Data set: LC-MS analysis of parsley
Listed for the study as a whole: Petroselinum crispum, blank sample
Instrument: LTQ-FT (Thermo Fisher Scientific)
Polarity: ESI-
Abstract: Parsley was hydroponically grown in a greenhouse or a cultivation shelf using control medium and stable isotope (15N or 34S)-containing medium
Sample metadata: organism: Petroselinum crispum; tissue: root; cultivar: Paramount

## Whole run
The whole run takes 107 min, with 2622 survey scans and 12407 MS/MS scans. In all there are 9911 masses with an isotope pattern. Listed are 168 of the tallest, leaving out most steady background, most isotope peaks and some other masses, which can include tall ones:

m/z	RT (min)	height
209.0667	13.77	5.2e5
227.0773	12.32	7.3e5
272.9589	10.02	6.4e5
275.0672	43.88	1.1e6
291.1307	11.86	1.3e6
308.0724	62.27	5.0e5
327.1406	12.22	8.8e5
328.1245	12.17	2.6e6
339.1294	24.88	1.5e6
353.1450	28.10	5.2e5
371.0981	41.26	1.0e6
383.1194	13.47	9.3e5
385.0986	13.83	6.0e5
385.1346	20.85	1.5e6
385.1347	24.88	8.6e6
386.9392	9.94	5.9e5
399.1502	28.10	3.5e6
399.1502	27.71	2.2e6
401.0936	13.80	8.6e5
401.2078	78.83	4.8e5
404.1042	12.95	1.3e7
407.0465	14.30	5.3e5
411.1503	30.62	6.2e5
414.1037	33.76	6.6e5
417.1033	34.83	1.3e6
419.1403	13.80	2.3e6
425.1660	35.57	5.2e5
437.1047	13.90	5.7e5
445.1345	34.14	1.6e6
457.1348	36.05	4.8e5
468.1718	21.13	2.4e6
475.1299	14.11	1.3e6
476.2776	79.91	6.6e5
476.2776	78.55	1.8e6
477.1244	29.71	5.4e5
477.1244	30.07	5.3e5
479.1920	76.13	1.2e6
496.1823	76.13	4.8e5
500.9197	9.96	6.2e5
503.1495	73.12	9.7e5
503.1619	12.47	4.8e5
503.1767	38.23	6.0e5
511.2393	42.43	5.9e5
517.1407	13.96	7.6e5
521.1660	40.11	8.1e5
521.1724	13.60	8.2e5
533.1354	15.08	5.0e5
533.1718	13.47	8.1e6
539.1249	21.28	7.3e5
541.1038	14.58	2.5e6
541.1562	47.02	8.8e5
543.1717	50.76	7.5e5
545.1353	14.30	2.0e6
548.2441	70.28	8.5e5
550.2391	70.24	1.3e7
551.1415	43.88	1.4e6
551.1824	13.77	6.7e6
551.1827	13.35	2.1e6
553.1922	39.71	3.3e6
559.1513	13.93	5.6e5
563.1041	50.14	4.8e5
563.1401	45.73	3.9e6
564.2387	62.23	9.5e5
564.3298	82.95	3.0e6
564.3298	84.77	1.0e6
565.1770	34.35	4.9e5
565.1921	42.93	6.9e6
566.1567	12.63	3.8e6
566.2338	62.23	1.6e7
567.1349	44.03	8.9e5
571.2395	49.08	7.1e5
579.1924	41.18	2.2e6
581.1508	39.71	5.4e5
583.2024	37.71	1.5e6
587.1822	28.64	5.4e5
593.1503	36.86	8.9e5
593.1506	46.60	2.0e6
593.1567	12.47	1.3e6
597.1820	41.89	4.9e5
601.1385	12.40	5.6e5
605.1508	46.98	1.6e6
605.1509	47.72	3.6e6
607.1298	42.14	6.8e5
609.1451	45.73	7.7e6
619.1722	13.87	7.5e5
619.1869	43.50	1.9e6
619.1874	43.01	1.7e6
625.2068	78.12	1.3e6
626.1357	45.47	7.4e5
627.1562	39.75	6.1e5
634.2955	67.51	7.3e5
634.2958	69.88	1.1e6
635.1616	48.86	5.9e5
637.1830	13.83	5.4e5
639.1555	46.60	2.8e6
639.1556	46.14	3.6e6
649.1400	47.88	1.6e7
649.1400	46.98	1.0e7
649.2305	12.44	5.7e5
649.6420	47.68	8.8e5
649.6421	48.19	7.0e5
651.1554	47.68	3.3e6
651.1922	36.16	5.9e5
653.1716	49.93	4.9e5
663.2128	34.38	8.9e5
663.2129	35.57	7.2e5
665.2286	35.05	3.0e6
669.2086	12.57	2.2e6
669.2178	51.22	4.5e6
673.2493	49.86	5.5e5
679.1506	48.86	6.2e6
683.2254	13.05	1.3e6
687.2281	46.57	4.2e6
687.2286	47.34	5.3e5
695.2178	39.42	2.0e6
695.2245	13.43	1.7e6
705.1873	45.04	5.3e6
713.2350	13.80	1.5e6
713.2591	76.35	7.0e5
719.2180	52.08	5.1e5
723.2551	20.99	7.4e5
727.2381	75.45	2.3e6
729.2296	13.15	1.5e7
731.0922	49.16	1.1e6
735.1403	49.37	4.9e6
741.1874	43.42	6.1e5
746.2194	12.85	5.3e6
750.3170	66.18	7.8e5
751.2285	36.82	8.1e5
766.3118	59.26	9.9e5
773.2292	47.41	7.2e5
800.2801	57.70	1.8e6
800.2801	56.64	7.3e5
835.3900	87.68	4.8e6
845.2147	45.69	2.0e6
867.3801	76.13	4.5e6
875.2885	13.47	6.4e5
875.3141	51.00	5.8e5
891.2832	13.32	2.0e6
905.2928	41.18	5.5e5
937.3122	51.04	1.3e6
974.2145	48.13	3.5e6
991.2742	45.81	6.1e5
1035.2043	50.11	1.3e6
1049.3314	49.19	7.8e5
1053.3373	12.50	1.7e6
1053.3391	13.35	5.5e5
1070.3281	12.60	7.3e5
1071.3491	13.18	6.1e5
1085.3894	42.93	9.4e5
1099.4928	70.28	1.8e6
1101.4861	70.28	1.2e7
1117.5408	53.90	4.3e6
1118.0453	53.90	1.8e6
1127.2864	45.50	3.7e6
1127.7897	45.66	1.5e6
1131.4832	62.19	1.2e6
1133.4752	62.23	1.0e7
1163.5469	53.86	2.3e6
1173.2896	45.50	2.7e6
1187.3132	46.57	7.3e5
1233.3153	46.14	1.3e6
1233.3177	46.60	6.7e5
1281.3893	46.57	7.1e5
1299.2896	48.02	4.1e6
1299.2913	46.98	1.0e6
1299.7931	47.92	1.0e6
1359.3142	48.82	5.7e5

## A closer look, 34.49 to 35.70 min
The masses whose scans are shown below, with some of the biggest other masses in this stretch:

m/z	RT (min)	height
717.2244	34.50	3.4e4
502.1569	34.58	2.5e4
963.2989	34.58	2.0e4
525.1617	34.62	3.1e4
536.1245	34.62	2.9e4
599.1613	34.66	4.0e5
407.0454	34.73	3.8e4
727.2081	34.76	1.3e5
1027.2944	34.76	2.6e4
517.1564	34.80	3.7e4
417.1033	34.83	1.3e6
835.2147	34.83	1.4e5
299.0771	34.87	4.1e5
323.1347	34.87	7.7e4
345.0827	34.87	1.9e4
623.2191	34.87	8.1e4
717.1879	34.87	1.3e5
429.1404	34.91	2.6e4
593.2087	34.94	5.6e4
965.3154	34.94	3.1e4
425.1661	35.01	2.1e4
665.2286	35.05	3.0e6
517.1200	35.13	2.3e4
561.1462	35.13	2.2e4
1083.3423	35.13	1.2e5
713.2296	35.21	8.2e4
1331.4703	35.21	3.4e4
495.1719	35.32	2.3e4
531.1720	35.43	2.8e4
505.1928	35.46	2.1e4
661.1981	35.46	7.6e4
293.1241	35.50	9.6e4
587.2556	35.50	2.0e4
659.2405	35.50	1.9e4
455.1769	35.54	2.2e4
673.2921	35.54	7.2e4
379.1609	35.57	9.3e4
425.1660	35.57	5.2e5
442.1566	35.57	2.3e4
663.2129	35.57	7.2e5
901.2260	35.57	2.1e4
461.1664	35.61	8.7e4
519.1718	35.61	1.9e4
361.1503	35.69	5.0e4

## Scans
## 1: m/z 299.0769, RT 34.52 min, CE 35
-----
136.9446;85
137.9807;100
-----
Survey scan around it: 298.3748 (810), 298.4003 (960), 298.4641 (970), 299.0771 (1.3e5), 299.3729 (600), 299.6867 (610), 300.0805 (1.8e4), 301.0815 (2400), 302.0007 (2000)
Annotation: C13H15O8-; most likely C13H16O8 as [M-H]-. No structure assigned. A better scan would help confirm this. Confidence 0.92.

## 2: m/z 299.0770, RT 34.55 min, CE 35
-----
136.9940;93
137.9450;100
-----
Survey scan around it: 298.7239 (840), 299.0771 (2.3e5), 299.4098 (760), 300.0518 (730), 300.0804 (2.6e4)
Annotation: Ion formula probably C13H15O8-. Possibly formed in the source. Some main peaks are unassigned, so the spectrum may be mixed.

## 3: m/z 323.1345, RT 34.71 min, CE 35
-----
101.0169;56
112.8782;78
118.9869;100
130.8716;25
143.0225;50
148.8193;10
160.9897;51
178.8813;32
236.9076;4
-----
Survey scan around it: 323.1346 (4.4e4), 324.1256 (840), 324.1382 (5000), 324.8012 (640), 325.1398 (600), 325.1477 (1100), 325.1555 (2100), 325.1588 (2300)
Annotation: Composition C13H23O9-; not identified further. A better scan would help confirm this. Some main peaks are unassigned, so the spectrum may be mixed.

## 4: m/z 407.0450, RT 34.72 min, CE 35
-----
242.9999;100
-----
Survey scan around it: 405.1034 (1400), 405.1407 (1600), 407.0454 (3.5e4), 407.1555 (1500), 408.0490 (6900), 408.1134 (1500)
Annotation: Ion formula probably C15H17O11S-. The selected precursor is its M+2 isotope peak. Confidence 0.50.

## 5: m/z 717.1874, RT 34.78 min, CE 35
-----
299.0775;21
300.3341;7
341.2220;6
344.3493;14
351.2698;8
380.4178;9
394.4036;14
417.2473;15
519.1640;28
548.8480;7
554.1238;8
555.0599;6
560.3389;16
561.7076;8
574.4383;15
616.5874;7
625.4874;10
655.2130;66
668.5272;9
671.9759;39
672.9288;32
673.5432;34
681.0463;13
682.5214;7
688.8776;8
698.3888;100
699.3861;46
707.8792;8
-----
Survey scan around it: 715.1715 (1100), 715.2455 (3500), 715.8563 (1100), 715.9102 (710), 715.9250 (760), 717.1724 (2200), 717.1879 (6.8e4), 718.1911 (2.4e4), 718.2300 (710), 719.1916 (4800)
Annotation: Ion formula probably C30H37O20-. Some main peaks are unassigned, so the spectrum may be mixed.

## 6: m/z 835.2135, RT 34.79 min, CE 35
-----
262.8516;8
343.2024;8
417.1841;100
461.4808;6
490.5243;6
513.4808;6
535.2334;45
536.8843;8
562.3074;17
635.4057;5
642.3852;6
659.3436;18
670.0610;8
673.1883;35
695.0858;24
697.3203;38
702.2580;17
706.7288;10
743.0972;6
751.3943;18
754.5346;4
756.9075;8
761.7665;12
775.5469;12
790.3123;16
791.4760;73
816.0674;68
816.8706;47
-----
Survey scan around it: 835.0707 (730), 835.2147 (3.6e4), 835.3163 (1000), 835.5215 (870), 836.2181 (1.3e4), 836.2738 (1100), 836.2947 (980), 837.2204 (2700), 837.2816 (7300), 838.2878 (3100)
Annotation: Composition C34H43O24-; not identified further. Another ion of the same compound would help confirm this. Some main peaks are unassigned, so the spectrum may be mixed.

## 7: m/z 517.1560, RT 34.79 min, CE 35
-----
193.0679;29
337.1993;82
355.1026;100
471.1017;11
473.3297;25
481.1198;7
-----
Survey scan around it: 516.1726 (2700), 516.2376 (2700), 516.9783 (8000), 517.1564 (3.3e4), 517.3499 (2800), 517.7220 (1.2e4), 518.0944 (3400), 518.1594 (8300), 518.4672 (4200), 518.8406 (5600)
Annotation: Ion formula probably C22H29O14-. The spectrum may be mixed.

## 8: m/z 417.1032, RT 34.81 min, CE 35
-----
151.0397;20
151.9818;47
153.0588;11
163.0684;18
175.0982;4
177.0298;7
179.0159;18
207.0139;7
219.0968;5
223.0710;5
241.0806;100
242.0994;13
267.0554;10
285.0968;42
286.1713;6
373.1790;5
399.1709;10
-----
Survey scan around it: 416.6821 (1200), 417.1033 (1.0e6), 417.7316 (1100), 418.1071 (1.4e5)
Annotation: Composition C17H21O12-; not identified further. A better scan would help confirm this. Some main peaks are unassigned, so the spectrum may be mixed.

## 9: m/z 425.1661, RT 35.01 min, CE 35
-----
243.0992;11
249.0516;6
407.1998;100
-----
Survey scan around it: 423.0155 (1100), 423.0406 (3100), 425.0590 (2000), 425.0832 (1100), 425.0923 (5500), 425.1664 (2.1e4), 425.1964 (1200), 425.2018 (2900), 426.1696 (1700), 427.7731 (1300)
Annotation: Ion formula probably C17H29O12-. A better scan would help confirm this. Some main peaks are unassigned, so the spectrum may be mixed.

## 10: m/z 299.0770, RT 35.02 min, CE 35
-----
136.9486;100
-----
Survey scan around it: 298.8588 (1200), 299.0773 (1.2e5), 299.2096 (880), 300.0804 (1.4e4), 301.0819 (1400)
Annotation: Composition C13H15O8-; not identified further. A better scan would help confirm this. Some main peaks are unassigned, so the spectrum may be mixed.

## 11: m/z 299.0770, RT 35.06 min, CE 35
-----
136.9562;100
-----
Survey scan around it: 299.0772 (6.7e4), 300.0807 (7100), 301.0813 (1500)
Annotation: Composition C13H15O8-; not identified further. A better scan would help confirm this. Some main peaks are unassigned, so the spectrum may be mixed.

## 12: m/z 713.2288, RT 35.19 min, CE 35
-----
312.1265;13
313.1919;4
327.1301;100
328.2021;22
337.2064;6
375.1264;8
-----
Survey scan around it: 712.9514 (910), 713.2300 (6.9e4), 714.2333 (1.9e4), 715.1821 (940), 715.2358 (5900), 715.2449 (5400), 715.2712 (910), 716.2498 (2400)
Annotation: Composition C32H41O18-; not identified further. A better scan would help confirm this. Confidence 0.91.
Annotated peaks: 327.1301 C12H23O10-

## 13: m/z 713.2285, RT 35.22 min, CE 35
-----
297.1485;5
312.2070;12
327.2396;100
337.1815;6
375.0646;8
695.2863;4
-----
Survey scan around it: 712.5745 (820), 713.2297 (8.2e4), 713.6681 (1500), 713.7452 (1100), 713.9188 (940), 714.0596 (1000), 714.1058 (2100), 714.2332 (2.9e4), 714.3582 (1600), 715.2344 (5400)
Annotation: Composition C32H41O18-; not identified further. A better scan would help confirm this. Some main peaks are unassigned, so the spectrum may be mixed.

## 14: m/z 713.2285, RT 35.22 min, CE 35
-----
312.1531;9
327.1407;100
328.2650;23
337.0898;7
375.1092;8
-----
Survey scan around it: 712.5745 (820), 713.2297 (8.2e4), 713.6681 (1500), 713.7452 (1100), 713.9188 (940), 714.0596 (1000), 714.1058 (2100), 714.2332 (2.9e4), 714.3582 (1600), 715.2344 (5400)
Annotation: Composition C32H41O18-; not identified further. A better scan would help confirm this.

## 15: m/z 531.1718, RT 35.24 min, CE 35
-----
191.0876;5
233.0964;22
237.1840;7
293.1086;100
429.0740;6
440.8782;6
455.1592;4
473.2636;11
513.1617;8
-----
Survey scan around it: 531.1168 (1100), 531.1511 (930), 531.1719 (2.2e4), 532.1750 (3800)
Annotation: Ion formula probably C23H31O14-.

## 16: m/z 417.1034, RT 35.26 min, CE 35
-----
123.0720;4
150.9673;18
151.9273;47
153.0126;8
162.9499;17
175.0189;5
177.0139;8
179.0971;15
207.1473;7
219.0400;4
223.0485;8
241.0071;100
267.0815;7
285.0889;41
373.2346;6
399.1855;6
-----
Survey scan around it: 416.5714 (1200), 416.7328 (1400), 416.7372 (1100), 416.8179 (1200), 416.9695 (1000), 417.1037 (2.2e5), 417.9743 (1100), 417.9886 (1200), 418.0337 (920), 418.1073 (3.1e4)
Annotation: Composition C17H21O12-; not identified further. A better scan would help confirm this. Some main peaks are unassigned, so the spectrum may be mixed.

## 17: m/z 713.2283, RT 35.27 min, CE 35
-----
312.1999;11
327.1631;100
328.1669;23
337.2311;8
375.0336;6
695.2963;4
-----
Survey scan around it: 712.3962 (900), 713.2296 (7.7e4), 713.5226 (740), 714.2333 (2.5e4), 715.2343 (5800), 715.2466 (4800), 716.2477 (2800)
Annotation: Composition C32H41O18-; not identified further. A better scan would help confirm this.

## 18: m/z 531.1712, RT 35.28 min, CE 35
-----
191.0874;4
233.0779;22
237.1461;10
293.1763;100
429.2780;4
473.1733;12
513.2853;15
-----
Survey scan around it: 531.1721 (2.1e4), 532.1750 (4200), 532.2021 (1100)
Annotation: Ranked ion formulas (unconfirmed): C17H32N4O13P-, score 0.54. If right, neutral C17H33N4O13P, [M-H]-. Assuming C17H32N4O13P-: assigned ions: 237.1461 C9H21N2O5-, 233.0779 C8H13N2O6-, 191.0874 C15H11-.

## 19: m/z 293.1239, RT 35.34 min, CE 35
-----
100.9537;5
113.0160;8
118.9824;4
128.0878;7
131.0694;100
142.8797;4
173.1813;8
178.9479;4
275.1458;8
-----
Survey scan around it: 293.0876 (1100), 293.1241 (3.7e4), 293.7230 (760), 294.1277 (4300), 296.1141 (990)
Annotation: Composition C12H21O8-; not identified further. A better scan would help confirm this. Some main peaks are unassigned, so the spectrum may be mixed.

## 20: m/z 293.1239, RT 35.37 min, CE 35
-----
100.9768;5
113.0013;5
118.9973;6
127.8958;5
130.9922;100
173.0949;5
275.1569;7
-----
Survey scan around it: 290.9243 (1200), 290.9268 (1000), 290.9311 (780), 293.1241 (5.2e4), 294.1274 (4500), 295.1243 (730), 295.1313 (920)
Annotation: Composition C12H21O8-; not identified further. A better scan would help confirm this. Some main peaks are unassigned, so the spectrum may be mixed.

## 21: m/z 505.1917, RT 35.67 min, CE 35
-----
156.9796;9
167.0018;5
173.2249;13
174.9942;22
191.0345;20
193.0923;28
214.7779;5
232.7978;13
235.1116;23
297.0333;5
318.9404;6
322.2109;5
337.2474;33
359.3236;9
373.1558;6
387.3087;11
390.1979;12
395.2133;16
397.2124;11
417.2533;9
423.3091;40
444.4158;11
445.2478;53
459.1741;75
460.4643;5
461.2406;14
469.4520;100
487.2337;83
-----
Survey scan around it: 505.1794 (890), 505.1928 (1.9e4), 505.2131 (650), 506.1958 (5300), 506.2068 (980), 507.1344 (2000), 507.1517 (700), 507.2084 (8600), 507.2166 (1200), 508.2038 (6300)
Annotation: Ion formula probably C20H34NaO13-. Another ion of the same compound would help confirm this. Some main peaks are unassigned, so the spectrum may be mixed.

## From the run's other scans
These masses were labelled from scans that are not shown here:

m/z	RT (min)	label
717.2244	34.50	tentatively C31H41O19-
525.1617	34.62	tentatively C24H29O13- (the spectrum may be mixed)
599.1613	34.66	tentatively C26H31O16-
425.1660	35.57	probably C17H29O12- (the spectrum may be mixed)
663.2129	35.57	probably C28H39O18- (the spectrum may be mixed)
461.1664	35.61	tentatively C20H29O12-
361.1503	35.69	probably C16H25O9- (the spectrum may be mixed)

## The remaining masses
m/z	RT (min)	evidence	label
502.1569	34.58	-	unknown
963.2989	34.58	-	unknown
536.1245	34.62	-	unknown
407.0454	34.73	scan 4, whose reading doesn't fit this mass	unknown
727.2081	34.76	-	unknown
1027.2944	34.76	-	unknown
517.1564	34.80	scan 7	tentatively C22H29O14- (the spectrum may be mixed)
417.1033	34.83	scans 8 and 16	probably C17H21O12- (the spectrum may be mixed)
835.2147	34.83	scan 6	probably C34H43O24- (the spectrum may be mixed)
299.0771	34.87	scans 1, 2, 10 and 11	probably C13H16O8 [M-H]-
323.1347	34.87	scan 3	probably C13H23O9- (the spectrum may be mixed)
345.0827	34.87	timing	probably [M+HCOO]- of the molecule that gives 299.0771 (C13H16O8)
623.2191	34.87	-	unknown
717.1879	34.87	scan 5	tentatively C30H37O20- (the spectrum may be mixed)
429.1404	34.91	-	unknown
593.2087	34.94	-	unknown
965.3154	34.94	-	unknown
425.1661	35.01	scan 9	tentatively C17H29O12- (the spectrum may be mixed)
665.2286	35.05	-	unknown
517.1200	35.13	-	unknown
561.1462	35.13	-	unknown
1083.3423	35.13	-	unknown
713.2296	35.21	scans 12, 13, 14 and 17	probably C32H41O18-
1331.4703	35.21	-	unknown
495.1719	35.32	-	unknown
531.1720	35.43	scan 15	tentatively C23H31O14-
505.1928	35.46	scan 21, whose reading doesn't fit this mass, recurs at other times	unknown (perhaps background, or a peak's tail)
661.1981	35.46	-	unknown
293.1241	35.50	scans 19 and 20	probably C12H21O8- (the spectrum may be mixed)
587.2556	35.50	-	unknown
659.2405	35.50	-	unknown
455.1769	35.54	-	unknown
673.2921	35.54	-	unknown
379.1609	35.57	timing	probably [M-H]- of the molecule that gives 425.1660 (C16H28O10)
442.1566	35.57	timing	probably [M+NO3]- of the molecule that gives 425.1660 (C16H28O10)
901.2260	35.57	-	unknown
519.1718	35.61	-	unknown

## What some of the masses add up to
- At 34.87 min, 2 masses probably come from one molecule, C13H16O8: 299.0771 [M-H]- and 345.0827 [M+HCOO]-.
- At 35.57 min, 3 masses probably come from one molecule, C16H28O10: 425.1660 [M+HCOO]-, 379.1609 [M-H]- and 442.1566 [M+NO3]-.